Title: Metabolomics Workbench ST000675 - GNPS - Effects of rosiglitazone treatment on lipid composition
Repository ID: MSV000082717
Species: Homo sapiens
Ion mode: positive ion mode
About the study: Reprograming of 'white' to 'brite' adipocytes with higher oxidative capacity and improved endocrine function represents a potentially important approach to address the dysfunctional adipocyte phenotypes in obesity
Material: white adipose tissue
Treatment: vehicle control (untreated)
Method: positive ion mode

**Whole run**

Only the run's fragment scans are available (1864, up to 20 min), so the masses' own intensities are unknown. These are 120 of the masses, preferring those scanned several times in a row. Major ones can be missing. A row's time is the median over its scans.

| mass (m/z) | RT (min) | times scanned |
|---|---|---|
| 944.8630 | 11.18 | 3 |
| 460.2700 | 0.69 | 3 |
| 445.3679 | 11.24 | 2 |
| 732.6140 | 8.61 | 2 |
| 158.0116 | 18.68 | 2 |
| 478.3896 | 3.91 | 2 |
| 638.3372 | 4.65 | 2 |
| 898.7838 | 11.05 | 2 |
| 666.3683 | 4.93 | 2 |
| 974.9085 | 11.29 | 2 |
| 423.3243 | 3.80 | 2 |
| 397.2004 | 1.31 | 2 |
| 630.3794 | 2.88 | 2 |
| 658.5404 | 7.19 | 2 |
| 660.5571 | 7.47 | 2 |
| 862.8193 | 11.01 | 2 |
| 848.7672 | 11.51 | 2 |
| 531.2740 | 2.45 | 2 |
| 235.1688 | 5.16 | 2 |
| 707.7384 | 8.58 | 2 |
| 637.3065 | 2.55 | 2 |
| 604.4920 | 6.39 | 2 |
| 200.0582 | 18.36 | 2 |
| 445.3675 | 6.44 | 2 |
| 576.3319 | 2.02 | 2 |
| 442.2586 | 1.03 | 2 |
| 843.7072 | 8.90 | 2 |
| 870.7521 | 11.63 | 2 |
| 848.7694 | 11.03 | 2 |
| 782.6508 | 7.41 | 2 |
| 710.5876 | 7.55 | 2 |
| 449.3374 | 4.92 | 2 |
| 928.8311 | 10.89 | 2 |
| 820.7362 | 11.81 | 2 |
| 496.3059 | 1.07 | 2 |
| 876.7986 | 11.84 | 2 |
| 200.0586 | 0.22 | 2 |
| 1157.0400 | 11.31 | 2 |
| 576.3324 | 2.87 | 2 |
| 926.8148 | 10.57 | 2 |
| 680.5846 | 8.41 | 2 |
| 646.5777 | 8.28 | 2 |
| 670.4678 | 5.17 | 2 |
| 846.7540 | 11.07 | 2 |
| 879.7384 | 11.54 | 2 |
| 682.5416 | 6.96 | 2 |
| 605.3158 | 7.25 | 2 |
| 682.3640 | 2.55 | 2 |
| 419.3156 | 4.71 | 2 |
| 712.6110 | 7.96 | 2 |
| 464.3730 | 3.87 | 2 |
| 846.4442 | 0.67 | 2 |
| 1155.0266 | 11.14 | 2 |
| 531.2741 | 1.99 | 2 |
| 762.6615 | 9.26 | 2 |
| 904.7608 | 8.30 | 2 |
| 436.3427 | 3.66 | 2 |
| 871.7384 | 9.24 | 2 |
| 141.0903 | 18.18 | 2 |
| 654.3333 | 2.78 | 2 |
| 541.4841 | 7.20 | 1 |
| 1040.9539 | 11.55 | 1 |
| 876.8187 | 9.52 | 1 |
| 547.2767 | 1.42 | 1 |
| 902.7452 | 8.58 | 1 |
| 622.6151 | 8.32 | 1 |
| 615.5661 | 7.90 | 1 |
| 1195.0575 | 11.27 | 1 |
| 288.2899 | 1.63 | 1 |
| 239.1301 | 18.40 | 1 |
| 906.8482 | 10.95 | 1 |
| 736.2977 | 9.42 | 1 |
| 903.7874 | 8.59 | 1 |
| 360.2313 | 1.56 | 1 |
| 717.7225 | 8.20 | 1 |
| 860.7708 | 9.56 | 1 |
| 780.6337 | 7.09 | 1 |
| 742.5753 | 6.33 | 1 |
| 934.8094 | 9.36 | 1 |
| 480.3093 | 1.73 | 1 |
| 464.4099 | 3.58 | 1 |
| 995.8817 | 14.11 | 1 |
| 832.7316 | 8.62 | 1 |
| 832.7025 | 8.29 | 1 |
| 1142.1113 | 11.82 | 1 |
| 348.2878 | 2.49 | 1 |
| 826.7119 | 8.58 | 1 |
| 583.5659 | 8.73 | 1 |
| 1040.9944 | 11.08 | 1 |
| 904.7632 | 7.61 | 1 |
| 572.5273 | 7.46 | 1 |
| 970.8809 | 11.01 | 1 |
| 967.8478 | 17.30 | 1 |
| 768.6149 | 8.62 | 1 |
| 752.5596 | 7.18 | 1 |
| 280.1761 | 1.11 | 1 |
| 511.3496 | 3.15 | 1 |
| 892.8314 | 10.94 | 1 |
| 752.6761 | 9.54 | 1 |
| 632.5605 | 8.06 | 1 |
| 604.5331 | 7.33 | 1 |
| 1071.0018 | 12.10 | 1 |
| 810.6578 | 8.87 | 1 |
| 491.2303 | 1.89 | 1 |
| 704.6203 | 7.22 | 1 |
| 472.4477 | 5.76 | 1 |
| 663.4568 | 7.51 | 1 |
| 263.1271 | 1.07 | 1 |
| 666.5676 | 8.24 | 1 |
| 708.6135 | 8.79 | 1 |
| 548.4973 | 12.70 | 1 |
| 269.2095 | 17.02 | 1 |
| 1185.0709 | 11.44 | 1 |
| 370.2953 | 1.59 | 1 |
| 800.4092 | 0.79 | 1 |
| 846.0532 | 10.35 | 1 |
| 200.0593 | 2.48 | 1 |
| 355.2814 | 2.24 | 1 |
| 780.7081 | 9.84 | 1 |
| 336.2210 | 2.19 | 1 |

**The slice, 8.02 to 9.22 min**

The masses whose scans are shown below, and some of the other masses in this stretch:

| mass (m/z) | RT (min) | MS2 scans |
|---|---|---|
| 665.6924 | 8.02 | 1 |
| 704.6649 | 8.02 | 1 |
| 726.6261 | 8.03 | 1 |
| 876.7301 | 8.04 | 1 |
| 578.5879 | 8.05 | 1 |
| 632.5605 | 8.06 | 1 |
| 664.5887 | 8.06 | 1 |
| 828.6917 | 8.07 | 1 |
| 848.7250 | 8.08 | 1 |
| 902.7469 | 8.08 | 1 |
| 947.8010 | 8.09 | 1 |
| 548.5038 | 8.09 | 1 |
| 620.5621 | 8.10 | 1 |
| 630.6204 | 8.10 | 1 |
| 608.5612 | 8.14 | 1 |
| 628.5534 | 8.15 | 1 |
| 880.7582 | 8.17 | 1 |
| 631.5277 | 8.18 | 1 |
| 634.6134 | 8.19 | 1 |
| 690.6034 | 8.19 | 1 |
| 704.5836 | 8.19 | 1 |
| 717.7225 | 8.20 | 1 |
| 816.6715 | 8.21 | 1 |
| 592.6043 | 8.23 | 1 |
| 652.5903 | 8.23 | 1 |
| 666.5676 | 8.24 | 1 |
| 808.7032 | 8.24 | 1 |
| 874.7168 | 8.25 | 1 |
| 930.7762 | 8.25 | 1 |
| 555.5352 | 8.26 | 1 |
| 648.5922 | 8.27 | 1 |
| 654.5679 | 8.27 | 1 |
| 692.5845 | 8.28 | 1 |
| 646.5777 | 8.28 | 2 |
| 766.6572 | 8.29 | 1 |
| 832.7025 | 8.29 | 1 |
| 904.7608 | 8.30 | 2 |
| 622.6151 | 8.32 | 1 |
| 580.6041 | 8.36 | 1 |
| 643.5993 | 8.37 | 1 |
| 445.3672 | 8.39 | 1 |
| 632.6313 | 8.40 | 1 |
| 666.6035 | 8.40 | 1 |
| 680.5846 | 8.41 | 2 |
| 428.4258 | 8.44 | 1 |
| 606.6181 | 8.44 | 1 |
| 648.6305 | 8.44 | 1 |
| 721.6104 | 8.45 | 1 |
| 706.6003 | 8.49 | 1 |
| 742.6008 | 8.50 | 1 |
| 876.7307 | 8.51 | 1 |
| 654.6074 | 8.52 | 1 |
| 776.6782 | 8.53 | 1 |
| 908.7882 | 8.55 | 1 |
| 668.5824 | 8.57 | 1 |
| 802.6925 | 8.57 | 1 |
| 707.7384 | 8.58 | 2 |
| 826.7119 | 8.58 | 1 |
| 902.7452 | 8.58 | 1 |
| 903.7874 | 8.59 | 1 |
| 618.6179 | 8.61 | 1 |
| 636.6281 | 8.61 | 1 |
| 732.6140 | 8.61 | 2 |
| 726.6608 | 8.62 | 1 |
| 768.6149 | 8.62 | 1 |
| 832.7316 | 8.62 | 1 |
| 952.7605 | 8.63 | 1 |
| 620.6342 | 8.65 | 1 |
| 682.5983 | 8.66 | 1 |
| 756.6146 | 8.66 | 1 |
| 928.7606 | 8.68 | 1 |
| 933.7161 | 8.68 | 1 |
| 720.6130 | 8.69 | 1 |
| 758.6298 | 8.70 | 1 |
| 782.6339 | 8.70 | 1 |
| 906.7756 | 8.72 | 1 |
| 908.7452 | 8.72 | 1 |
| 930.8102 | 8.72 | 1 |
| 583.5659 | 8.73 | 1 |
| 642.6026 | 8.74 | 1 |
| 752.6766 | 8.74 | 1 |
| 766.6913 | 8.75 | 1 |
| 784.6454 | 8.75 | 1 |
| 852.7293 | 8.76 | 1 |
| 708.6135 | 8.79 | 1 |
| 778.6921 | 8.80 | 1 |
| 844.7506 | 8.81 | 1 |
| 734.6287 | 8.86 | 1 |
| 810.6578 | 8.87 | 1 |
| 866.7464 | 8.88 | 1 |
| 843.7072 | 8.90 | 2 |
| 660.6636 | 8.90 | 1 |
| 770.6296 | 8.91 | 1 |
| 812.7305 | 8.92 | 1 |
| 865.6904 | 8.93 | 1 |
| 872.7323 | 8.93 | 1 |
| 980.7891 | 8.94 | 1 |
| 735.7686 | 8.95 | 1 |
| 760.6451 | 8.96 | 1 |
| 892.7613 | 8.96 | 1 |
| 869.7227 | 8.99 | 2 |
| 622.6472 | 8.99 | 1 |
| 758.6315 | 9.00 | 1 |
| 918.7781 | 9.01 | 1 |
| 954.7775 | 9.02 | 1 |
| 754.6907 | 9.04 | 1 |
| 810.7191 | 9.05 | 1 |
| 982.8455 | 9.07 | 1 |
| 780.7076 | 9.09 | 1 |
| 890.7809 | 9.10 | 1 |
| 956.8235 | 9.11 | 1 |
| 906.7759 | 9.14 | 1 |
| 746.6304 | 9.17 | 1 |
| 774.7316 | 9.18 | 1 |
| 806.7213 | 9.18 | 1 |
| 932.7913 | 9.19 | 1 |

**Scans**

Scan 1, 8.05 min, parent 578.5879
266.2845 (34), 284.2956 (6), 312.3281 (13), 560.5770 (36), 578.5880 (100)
The ion is C38H76NO2+.
Annotated peaks: m/z 578.5880 C38H76NO2+ precursor | m/z 560.5770 C38H74NO+ (loss of H2O) | m/z 312.3281 C20H42NO+ | m/z 284.2956 C18H38NO+ | m/z 266.2845 C18H36N+

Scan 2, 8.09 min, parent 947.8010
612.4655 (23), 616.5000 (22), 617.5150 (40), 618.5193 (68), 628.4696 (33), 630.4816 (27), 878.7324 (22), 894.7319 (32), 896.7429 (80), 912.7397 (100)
Best ion formula, uncertain: C60H108NaO6+.

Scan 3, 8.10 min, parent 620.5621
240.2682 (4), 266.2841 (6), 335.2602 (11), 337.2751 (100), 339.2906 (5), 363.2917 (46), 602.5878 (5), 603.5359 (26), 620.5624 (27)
Ion C39H74NO4+, likely [M+NH4]+ of C39H70O4; structure open.
Annotated peaks: m/z 620.5624 C39H74NO4+ precursor | m/z 603.5359 C39H71O4+ (loss of NH3) | m/z 363.2917 C23H39O3+ | m/z 339.2906 C21H39O3+ | m/z 337.2751 C21H37O3+ | m/z 335.2602 C21H35O3+ | m/z 266.2841 C18H36N+

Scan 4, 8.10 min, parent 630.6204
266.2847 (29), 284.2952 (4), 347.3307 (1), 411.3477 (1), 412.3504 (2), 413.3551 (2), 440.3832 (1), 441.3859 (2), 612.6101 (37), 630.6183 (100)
The ion is C42H80NO2+.
Annotated peaks: m/z 630.6183 C42H80NO2+ precursor | m/z 612.6101 C42H78NO+ (loss of H2O) | m/z 284.2952 C18H38NO+ | m/z 266.2847 C18H36N+

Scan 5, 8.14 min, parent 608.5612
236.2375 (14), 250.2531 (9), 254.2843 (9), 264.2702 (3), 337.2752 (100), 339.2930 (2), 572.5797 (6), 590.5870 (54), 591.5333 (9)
Best ion formula, uncertain: C38H74NO4+.
Annotated peaks: m/z 591.5333 C38H71O4+ (loss of NH3) | m/z 337.2752 C21H37O3+ | m/z 254.2843 C17H36N+ | m/z 250.2531 C17H32N+ | m/z 236.2375 C16H30N+

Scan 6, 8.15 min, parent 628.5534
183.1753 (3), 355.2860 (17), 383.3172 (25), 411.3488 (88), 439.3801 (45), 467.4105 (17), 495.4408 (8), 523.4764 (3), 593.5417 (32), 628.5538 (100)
The ion is C37H74NO6+. Class: Glycerolipids.
Annotated peaks: m/z 628.5538 C37H74NO6+ precursor | m/z 495.4408 C31H59O4+ | m/z 467.4105 C29H55O4+ | m/z 439.3801 C27H51O4+ | m/z 411.3488 C25H47O4+ | m/z 383.3172 C23H43O4+ | m/z 355.2860 C21H39O4+

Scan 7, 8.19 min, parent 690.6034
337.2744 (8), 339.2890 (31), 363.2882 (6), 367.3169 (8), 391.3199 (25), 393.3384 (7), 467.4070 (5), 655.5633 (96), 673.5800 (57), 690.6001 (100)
The fragments point to diacylglycerol: DG 18:1_22:3, C43H76O5, [M+NH4]+.
Annotated peaks: m/z 690.6001 C43H80NO5+ precursor | m/z 673.5800 C43H77O5+ (loss of NH3) | m/z 655.5633 C43H75O4+ (loss of H2O + NH3) | m/z 467.4070 C29H55O4+ | m/z 393.3384 C25H45O3+ | m/z 391.3199 C25H43O3+ | m/z 363.2882 C23H39O3+ | m/z 339.2890 C21H39O3+ | m/z 337.2744 C21H37O3+

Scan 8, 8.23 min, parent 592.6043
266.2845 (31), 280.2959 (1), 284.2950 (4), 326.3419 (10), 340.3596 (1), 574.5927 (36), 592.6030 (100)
The ion is C39H78NO2+. Class: Sphingolipids.
Annotated peaks: m/z 592.6030 C39H78NO2+ precursor | m/z 574.5927 C39H76NO+ (loss of H2O) | m/z 326.3419 C21H44NO+ | m/z 284.2950 C18H38NO+ | m/z 266.2845 C18H36N+

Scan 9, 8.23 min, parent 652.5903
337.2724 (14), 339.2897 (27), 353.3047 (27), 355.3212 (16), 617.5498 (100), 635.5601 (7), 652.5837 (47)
DG 37:2, C40H74O5, [M+NH4]+; diacylglycerol by its class-specific fragments.
Annotated peaks: m/z 652.5837 C40H78NO5+ precursor | m/z 635.5601 C40H75O5+ (loss of NH3) | m/z 617.5498 C40H73O4+ (loss of H2O + NH3) | m/z 355.3212 C22H43O3+ | m/z 353.3047 C22H41O3+ | m/z 339.2897 C21H39O3+ | m/z 337.2724 C21H37O3+

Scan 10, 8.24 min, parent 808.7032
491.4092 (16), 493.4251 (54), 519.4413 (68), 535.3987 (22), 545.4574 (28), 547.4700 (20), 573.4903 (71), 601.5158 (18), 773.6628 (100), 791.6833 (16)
Best ion formula, uncertain: C49H94NO7+.
Annotated peaks: m/z 773.6628 C49H89O6+ (loss of H2O + NH3) | m/z 547.4700 C35H63O4+ | m/z 519.4413 C33H59O4+ | m/z 493.4251 C31H57O4+ | m/z 491.4092 C31H55O4+

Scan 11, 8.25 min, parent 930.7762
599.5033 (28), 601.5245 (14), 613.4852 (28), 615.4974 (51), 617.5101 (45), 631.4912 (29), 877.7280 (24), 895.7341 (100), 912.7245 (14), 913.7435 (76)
Best ion formula, uncertain: C57H104NO8+.
Annotated peaks: m/z 913.7435 C57H101O8+ (loss of NH3) | m/z 895.7341 C57H99O7+ (loss of H2O + NH3) | m/z 877.7280 C57H97O6+ (loss of 2 H2O + NH3) | m/z 631.4912 C39H67O6+ | m/z 617.5101 C39H69O5+ | m/z 615.4974 C39H67O5+ | m/z 613.4852 C39H65O5+ | m/z 599.5033 C39H67O4+

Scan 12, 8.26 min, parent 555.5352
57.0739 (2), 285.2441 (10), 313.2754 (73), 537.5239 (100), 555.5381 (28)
The ion is C35H71O4+. Class: Glycerolipids.
Annotated peaks: m/z 555.5381 C35H71O4+ precursor | m/z 537.5239 C35H69O3+ (loss of H2O) | m/z 313.2754 C19H37O3+ | m/z 285.2441 C17H33O3+

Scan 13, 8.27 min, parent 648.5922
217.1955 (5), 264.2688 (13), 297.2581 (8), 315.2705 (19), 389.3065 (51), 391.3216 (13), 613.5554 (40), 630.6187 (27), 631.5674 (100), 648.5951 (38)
Ion C41H78NO4+, likely [M+NH4]+ of C41H74O4; structure open. Class: Glycerolipids.
Annotated peaks: m/z 648.5951 C41H78NO4+ precursor | m/z 631.5674 C41H75O4+ (loss of NH3) | m/z 613.5554 C41H73O3+ (loss of H2O + NH3) | m/z 391.3216 C25H43O3+ | m/z 315.2705 C22H35O+ | m/z 297.2581 C22H33+ | m/z 264.2688 C18H34N+ | m/z 217.1955 C16H25+

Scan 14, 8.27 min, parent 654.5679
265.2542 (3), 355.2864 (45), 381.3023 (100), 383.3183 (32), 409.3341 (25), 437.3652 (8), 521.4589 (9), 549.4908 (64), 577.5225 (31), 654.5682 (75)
The ion is C39H76NO6+. Class: Glycerolipids.
Annotated peaks: m/z 654.5682 C39H76NO6+ precursor | m/z 577.5225 C37H69O4+ (loss of C2H7NO2) | m/z 521.4589 C33H61O4+ | m/z 437.3652 C27H49O4+ | m/z 409.3341 C25H45O4+ | m/z 383.3183 C23H43O4+ | m/z 381.3023 C23H41O4+ | m/z 355.2864 C21H39O4+

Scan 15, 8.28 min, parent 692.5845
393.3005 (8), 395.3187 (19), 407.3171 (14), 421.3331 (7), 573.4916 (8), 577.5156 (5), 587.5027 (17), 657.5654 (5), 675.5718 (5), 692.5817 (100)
The ion is C42H78NO6+.
Annotated peaks: m/z 692.5817 C42H78NO6+ precursor | m/z 657.5654 C42H75NO4+• | m/z 587.5027 C38H67O4+ | m/z 577.5156 C37H69O4+ | m/z 421.3331 C26H45O4+ | m/z 407.3171 C25H43O4+ | m/z 395.3187 C24H43O4+ | m/z 393.3005 C24H41O4+

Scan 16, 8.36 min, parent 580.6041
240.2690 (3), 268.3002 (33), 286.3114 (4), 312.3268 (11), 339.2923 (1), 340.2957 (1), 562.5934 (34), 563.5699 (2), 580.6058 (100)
Ion C38H78NO2+, likely [M+H]+ of C38H77NO2; structure open.
Ranked candidates for C38H77NO2 [M+H]+: N-[(2S,3R)-3-hydroxyoctadecan-2-yl]icosanamide, CCCCCCCCCCCCCCCCCCCC(=O)NC(C)C(O)CCCCCCCCCCCCCCC, p=29% | N-(1-hydroxyoctadecan-2-yl)icosanamide, CCCCCCCCCCCCCCCCCCCC(=O)NC(CO)CCCCCCCCCCCCCCCC, p=10% | other, p=61%
Annotated peaks: m/z 580.6058 C38H78NO2+ precursor | m/z 562.5934 C38H76NO+ (loss of H2O) | m/z 312.3268 C20H42NO+ | m/z 286.3114 C18H40NO+ | m/z 268.3002 C18H38N+ | m/z 240.2690 C16H34N+

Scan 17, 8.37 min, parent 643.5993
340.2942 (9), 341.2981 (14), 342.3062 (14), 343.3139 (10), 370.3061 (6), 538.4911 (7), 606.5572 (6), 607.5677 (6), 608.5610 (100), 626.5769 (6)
Mass differences fit H2O + NH3 to 608.5610. Formula candidates: C38H79N2O5+, score 0.09. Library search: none.

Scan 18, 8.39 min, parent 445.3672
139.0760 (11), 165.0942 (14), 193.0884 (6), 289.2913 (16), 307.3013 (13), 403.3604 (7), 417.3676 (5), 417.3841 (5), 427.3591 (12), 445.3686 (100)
Best ion formula, uncertain: C29H49O3+. A better scan would help confirm this.

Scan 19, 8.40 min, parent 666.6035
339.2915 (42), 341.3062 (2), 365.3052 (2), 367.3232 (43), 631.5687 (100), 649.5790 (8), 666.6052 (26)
The ion is C41H80NO5+. Class: Glycerolipids.
Annotated peaks: m/z 666.6052 C41H80NO5+ precursor | m/z 649.5790 C41H77O5+ (loss of NH3) | m/z 631.5687 C41H75O4+ (loss of H2O + NH3) | m/z 367.3232 C23H43O3+

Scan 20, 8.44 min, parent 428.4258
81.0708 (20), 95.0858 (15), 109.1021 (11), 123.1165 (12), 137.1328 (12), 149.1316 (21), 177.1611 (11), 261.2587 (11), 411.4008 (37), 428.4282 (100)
The ion is C30H54N+.
Annotated peaks: m/z 428.4282 C30H54N+ precursor | m/z 411.4008 C30H51+ (loss of NH3) | m/z 261.2587 C19H33+ | m/z 149.1316 C11H17+ | m/z 137.1328 C10H17+ | m/z 123.1165 C9H15+ | m/z 109.1021 C8H13+ | m/z 95.0858 C7H11+ | m/z 81.0708 C6H9+

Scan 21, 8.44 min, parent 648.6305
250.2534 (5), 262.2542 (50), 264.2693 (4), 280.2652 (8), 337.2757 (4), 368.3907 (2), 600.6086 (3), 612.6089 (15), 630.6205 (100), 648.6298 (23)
The ion is C42H82NO3+. Class: Sphingolipids.
Annotated peaks: m/z 648.6298 C42H82NO3+ precursor | m/z 630.6205 C42H80NO2+ (loss of H2O) | m/z 612.6089 C42H78NO+ (loss of 2 H2O) | m/z 280.2652 C18H34NO+ | m/z 262.2542 C18H32N+ | m/z 250.2534 C17H32N+

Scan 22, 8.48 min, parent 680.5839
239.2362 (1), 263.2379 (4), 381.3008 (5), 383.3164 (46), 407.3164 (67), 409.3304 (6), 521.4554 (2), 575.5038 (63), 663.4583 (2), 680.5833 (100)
Ion C41H78NO6+, likely [M+NH4]+ of C41H74O6; structure open. Class: Glycerolipids.
Annotated peaks: m/z 680.5833 C41H78NO6+ precursor | m/z 575.5038 C37H67O4+ | m/z 409.3304 C25H45O4+ | m/z 407.3164 C25H43O4+ | m/z 383.3164 C23H43O4+ | m/z 381.3008 C23H41O4+ | m/z 263.2379 C18H31O+

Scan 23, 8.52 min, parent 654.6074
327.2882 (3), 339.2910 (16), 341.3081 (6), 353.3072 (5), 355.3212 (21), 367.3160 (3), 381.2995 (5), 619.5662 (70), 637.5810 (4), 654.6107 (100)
Formula candidates: C40H80NO5+, score 0.33. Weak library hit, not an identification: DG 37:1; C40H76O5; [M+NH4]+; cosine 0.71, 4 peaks.

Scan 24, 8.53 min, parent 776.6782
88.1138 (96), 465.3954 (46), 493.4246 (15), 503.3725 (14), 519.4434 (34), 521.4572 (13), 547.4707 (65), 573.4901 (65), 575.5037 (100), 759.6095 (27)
The ion is C48H90NO6+. Class: Glycerolipids.
Annotated peaks: m/z 575.5037 C37H67O4+ | m/z 573.4901 C37H65O4+ | m/z 547.4707 C35H63O4+ | m/z 521.4572 C33H61O4+ | m/z 519.4434 C33H59O4+ | m/z 493.4246 C31H57O4+ | m/z 465.3954 C29H53O4+

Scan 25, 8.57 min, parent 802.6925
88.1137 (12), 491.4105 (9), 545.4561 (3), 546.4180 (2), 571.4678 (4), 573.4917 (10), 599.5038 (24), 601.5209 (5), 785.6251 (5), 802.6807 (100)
The ion is C50H92NO6+. Class: Glycerolipids.
Annotated peaks: m/z 601.5209 C39H69O4+ | m/z 599.5038 C39H67O4+ | m/z 573.4917 C37H65O4+ | m/z 546.4180 C33H56NO5+ | m/z 545.4561 C35H61O4+ | m/z 491.4105 C31H55O4+

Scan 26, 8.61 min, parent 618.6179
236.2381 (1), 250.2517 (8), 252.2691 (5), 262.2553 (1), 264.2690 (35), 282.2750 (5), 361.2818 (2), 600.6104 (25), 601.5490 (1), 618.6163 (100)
The ion is C41H80NO2+. Class: Sphingolipids.
Annotated peaks: m/z 618.6163 C41H80NO2+ precursor | m/z 600.6104 C41H78NO+ (loss of H2O) | m/z 264.2690 C18H34N+ | m/z 252.2691 C17H34N+ | m/z 250.2517 C17H32N+

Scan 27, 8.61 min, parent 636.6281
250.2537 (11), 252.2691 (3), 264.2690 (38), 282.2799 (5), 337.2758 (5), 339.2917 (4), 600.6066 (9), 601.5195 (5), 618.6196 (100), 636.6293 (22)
Level 3: Cer 18:1;O2/23:0 | C41H81NO3 | [M+H]+.
Annotated peaks: m/z 636.6293 C41H82NO3+ precursor | m/z 618.6196 C41H80NO2+ (loss of H2O) | m/z 600.6066 C41H78NO+ (loss of 2 H2O) | m/z 337.2758 C21H37O3+ | m/z 282.2799 C18H36NO+ | m/z 264.2690 C18H34N+ | m/z 250.2537 C17H32N+

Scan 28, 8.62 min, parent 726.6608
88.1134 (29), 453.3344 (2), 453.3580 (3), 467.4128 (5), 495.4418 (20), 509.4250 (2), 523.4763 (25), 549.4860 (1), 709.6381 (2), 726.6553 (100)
Level 4: C44H88NO6+.
Annotated peaks: m/z 726.6553 C44H88NO6+ precursor | m/z 709.6381 C44H85O6+ (loss of NH3) | m/z 495.4418 C31H59O4+ | m/z 467.4128 C29H55O4+

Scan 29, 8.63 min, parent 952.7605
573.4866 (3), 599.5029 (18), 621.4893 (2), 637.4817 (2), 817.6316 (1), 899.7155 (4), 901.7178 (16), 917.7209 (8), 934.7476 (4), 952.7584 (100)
Mass differences fit H2O to 934.7476, H2O + NH3 to 917.7209. No formula scored well. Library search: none.

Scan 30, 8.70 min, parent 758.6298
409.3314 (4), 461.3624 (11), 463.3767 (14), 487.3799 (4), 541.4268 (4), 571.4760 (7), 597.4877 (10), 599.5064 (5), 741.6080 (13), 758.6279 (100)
The ion is C47H84NO6+. Class: Glycerolipids.
Annotated peaks: m/z 758.6279 C47H84NO6+ precursor | m/z 741.6080 C47H81O6+ (loss of NH3) | m/z 599.5064 C39H67O4+ | m/z 597.4877 C39H65O4+ | m/z 571.4760 C37H63O4+ | m/z 541.4268 C35H57O4+ | m/z 487.3799 C31H51O4+ | m/z 463.3767 C29H51O4+ | m/z 461.3624 C29H49O4+ | m/z 409.3314 C25H45O4+

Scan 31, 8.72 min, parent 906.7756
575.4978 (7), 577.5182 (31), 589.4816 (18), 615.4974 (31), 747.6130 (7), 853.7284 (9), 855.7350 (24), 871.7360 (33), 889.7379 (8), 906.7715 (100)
The ion is C55H104NO8+. Class: Glycerolipids.
Annotated peaks: m/z 906.7715 C55H104NO8+ precursor | m/z 871.7360 C55H99O7+ (loss of H2O + NH3) | m/z 855.7350 C54H97NO6+• | m/z 853.7284 C55H97O6+ (loss of 2 H2O + NH3) | m/z 747.6130 C46H83O7+ | m/z 589.4816 C37H65O5+ | m/z 577.5182 C37H69O4+

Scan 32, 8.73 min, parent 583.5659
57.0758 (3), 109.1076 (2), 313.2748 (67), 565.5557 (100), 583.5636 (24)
The ion is C37H75O4+.
Annotated peaks: m/z 583.5636 C37H75O4+ precursor | m/z 565.5557 C37H73O3+ (loss of H2O) | m/z 313.2748 C19H37O3+

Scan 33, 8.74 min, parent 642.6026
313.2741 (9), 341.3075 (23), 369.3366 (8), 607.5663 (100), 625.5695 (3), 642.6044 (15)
The ion is C39H80NO5+. Class: Glycerolipids.
Annotated peaks: m/z 642.6044 C39H80NO5+ precursor | m/z 607.5663 C39H75O4+ (loss of H2O + NH3) | m/z 369.3366 C23H45O3+ | m/z 313.2741 C19H37O3+

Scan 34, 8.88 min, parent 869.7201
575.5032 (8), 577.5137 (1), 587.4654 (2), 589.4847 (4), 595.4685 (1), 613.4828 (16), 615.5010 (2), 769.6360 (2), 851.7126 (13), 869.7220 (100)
Best ion formula, uncertain: C55H97O7+.
Annotated peaks: m/z 869.7220 C55H97O7+ precursor | m/z 851.7126 C55H95O6+ (loss of H2O) | m/z 769.6360 C49H85O6+ | m/z 615.5010 C39H67O5+ | m/z 613.4828 C39H65O5+ | m/z 595.4685 C39H63O4+ | m/z 589.4847 C37H65O5+ | m/z 587.4654 C37H63O5+ | m/z 575.5032 C37H67O4+

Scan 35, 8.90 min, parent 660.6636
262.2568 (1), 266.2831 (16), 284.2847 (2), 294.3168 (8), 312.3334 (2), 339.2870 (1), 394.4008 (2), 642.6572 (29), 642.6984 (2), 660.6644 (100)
Ion C44H86NO2+, likely [M+H-H2O]+ of C44H87NO3; structure open.
Ranked candidates for C44H85NO2 [M+H]+: Cer(m18:1(4E)/26:1(17Z)), CCCCCCCCC=CCCCCCCCCCCCCCCCC(=O)NC(C)C(O)C=CCCCCCCCCCCCCC, p=11% | other, p=89%
Annotated peaks: m/z 660.6644 C44H86NO2+ precursor | m/z 642.6572 C44H84NO+ (loss of H2O) | m/z 294.3168 C20H40N+ | m/z 266.2831 C18H36N+

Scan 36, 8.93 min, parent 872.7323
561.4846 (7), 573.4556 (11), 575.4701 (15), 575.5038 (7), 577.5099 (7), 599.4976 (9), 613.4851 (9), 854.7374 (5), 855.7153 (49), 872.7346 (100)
The ion is C54H98NO7+.

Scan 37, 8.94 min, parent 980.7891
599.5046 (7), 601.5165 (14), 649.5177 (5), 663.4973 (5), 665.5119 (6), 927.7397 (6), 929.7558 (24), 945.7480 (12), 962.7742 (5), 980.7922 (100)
Best ion formula, uncertain: C61H106NO8+.
Annotated peaks: m/z 980.7922 C61H106NO8+ precursor | m/z 962.7742 C61H104NO7+ (loss of H2O) | m/z 945.7480 C61H101O7+ (loss of H2O + NH3) | m/z 927.7397 C61H99O6+ (loss of 2 H2O + NH3) | m/z 665.5119 C43H69O5+ | m/z 663.4973 C43H67O5+ | m/z 649.5177 C43H69O4+ | m/z 601.5165 C39H69O4+ | m/z 599.5046 C39H67O4+

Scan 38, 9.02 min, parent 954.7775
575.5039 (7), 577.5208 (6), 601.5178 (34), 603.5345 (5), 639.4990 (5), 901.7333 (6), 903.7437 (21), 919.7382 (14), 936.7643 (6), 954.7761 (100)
Best ion formula, uncertain: C57H105NNaO8+. Another ion of the same compound would help confirm this.
Annotated peaks: m/z 954.7761 C57H105NNaO8+ precursor | m/z 936.7643 C57H103NNaO7+ (loss of H2O) | m/z 639.4990 C39H68NaO5+

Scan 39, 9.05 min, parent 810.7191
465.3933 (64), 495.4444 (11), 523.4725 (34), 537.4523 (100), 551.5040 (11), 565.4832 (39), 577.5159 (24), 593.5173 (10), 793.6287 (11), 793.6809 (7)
Best ion formula, uncertain: C49H96NO7+.
Annotated peaks: m/z 593.5173 C37H69O5+ | m/z 577.5159 C37H69O4+ | m/z 565.4832 C35H65O5+ | m/z 551.5040 C35H67O4+ | m/z 537.4523 C33H61O5+ | m/z 523.4725 C33H63O4+ | m/z 495.4444 C31H59O4+ | m/z 465.3933 C29H53O4+

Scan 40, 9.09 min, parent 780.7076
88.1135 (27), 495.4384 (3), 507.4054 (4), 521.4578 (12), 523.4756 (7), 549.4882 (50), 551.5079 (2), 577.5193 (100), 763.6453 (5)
Ion C48H94NO6+, likely [M+NH4]+ of C48H90O6; structure open. Class: Glycerolipids.
Annotated peaks: m/z 577.5193 C37H69O4+ | m/z 549.4882 C35H65O4+ | m/z 523.4756 C33H63O4+ | m/z 521.4578 C33H61O4+

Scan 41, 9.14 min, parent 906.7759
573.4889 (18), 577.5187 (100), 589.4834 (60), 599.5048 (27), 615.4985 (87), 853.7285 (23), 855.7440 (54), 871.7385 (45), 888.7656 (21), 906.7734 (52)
The ion is C55H104NO8+.
Annotated peaks: m/z 906.7734 C55H104NO8+ precursor | m/z 888.7656 C55H102NO7+ (loss of H2O) | m/z 871.7385 C55H99O7+ (loss of H2O + NH3) | m/z 853.7285 C55H97O6+ (loss of 2 H2O + NH3) | m/z 589.4834 C37H65O5+ | m/z 577.5187 C37H69O4+ | m/z 573.4889 C37H65O4+

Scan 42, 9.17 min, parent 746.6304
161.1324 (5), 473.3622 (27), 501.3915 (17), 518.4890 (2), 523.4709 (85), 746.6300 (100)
Ion C46H84NO6+, likely [M+NH4]+ of C46H80O6; structure open. Class: Glycerolipids.
Ranked candidates for C46H80O6 [M+NH4]+: CCCCCCCCCCCCCCCC(=O)OCC(COC(=O)CCCCCCCCCCCCC)OC(=O)C(C)c1ccc(CC(C)C)cc1 (in silico), p=15% | CCCCCCCCCCCCCCCC(=O)OCC(COC(=O)C(C)c1ccc(CC(C)C)cc1)OC(=O)CCCCCCCCCCCCC (in silico), p=4% | other, p=81%
Annotated peaks: m/z 746.6300 C46H84NO6+ precursor | m/z 523.4709 C33H63O4+ | m/z 501.3915 C32H53O4+ | m/z 473.3622 C30H49O4+ | m/z 161.1324 C12H17+

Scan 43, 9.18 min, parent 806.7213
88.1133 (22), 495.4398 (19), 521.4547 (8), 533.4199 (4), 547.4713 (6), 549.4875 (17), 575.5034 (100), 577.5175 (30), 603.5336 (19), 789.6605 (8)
The ion is C50H96NO6+.
Annotated peaks: m/z 603.5336 C39H71O4+ | m/z 577.5175 C37H69O4+ | m/z 575.5034 C37H67O4+ | m/z 549.4875 C35H65O4+ | m/z 547.4713 C35H63O4+ | m/z 521.4547 C33H61O4+ | m/z 495.4398 C31H59O4+

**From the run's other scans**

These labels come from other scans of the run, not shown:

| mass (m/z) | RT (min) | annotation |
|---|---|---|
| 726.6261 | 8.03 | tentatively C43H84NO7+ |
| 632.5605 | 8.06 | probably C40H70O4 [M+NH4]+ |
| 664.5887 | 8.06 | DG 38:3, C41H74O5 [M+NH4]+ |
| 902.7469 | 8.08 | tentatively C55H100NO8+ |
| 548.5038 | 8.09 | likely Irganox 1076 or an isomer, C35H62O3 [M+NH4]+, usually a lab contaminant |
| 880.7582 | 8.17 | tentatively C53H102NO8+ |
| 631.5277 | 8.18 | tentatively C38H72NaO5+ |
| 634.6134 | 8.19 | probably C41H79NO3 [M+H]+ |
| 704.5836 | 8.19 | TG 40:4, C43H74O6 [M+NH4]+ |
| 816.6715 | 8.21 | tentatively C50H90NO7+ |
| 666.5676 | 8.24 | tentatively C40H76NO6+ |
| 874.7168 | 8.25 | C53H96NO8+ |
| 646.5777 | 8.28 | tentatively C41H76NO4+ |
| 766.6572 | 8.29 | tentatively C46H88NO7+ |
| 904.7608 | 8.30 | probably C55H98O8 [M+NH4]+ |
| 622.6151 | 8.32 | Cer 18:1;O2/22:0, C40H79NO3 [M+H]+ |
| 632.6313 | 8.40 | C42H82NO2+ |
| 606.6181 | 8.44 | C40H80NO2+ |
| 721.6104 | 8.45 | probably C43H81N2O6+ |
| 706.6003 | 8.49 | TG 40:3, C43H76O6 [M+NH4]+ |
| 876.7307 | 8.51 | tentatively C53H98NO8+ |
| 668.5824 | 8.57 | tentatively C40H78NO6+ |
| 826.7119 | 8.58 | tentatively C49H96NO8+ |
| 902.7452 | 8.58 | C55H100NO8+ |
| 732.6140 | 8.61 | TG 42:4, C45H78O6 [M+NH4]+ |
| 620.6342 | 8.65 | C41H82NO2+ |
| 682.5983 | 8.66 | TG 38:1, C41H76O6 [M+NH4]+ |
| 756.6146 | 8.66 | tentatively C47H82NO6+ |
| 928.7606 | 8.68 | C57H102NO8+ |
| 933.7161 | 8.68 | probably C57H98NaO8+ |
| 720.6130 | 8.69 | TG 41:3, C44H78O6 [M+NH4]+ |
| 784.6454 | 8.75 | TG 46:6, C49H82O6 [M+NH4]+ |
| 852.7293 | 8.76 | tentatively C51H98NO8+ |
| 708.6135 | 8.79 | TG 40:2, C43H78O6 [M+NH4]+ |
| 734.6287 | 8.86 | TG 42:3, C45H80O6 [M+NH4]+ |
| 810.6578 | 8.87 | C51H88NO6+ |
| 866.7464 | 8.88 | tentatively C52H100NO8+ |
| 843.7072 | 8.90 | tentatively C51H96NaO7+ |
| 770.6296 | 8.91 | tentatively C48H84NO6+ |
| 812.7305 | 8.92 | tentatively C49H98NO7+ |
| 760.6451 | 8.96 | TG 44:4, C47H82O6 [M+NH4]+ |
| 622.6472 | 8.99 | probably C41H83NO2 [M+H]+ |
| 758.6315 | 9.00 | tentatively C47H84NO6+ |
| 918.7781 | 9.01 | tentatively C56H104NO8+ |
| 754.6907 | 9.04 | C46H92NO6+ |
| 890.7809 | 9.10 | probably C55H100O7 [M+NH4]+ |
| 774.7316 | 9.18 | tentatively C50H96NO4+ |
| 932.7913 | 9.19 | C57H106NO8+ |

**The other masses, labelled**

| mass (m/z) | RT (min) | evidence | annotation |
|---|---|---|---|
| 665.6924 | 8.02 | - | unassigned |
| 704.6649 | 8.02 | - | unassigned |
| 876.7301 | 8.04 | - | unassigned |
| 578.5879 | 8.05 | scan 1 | C38H76NO2+ |
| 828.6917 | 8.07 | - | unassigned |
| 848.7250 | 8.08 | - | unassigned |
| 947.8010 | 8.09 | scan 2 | tentatively C60H108NaO6+ |
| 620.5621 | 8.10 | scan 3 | probably C39H70O4 [M+NH4]+ |
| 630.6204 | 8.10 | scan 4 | C42H80NO2+ |
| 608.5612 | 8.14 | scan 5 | tentatively C38H74NO4+ |
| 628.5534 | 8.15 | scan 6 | C37H74NO6+ |
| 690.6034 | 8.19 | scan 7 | DG 18:1_22:3, C43H76O5 [M+NH4]+ |
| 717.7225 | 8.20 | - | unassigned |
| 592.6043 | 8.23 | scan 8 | C39H78NO2+ |
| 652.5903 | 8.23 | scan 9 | DG 37:2, C40H74O5 [M+NH4]+ |
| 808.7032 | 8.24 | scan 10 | tentatively C49H94NO7+ |
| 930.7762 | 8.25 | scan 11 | tentatively C57H104NO8+ |
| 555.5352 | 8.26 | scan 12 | C35H71O4+ |
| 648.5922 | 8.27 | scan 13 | probably C41H74O4 [M+NH4]+ |
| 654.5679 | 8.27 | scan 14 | C39H76NO6+ |
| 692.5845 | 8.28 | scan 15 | C42H78NO6+ |
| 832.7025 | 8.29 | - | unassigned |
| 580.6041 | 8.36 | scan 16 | probably C38H77NO2 [M+H]+ |
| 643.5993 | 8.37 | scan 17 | unassigned |
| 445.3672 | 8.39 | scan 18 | tentatively C29H49O3+ |
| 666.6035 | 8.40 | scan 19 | C41H80NO5+ |
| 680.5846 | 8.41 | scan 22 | probably C41H74O6 [M+NH4]+ |
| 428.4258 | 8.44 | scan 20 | C30H54N+ |
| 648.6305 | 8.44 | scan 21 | C42H82NO3+ |
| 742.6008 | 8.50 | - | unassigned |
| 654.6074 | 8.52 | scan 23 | unassigned |
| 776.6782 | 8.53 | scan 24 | C48H90NO6+ |
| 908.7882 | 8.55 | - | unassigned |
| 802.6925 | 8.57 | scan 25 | C50H92NO6+ |
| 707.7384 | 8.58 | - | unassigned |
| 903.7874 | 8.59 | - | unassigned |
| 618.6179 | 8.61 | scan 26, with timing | probably [M+H-H2O]+ of the molecule that gives 636.6281 (Cer 18:1;O2/23:0) |
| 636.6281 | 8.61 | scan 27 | Cer 18:1;O2/23:0, C41H81NO3 [M+H]+ |
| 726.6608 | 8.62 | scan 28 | C44H88NO6+ |
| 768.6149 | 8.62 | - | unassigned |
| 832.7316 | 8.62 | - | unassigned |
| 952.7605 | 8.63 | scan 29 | unassigned |
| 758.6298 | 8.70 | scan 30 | C47H84NO6+ |
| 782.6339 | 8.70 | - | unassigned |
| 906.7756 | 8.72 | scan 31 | C55H104NO8+ |
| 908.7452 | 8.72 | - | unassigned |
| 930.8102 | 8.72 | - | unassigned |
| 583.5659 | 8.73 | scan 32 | C37H75O4+ |
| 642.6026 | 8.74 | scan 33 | C39H80NO5+ |
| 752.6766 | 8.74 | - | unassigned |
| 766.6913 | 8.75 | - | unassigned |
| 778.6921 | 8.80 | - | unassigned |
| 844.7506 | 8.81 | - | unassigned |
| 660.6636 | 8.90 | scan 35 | probably C44H87NO3 [M+H-H2O]+ |
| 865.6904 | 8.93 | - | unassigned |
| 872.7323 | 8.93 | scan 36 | probably C54H98NO7+ |
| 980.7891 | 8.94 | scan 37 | tentatively C61H106NO8+ |
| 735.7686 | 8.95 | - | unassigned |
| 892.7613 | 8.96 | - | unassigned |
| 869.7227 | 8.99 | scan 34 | tentatively C55H97O7+ |
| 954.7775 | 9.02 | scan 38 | tentatively C57H105NNaO8+ |
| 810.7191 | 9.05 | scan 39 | tentatively C49H96NO7+ |
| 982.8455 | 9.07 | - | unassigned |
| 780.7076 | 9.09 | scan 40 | probably C48H90O6 [M+NH4]+ |
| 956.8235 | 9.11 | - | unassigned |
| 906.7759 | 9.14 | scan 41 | C55H104NO8+ |
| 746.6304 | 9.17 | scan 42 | probably C46H80O6 [M+NH4]+ |
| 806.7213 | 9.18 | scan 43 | C50H96NO6+ |

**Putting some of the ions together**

- At 8.61 min, 2 masses probably come from one molecule, Cer 18:1;O2/23:0 (C41H81NO3): 636.6281 [M+H]+ and 618.6179 [M+H-H2O]+.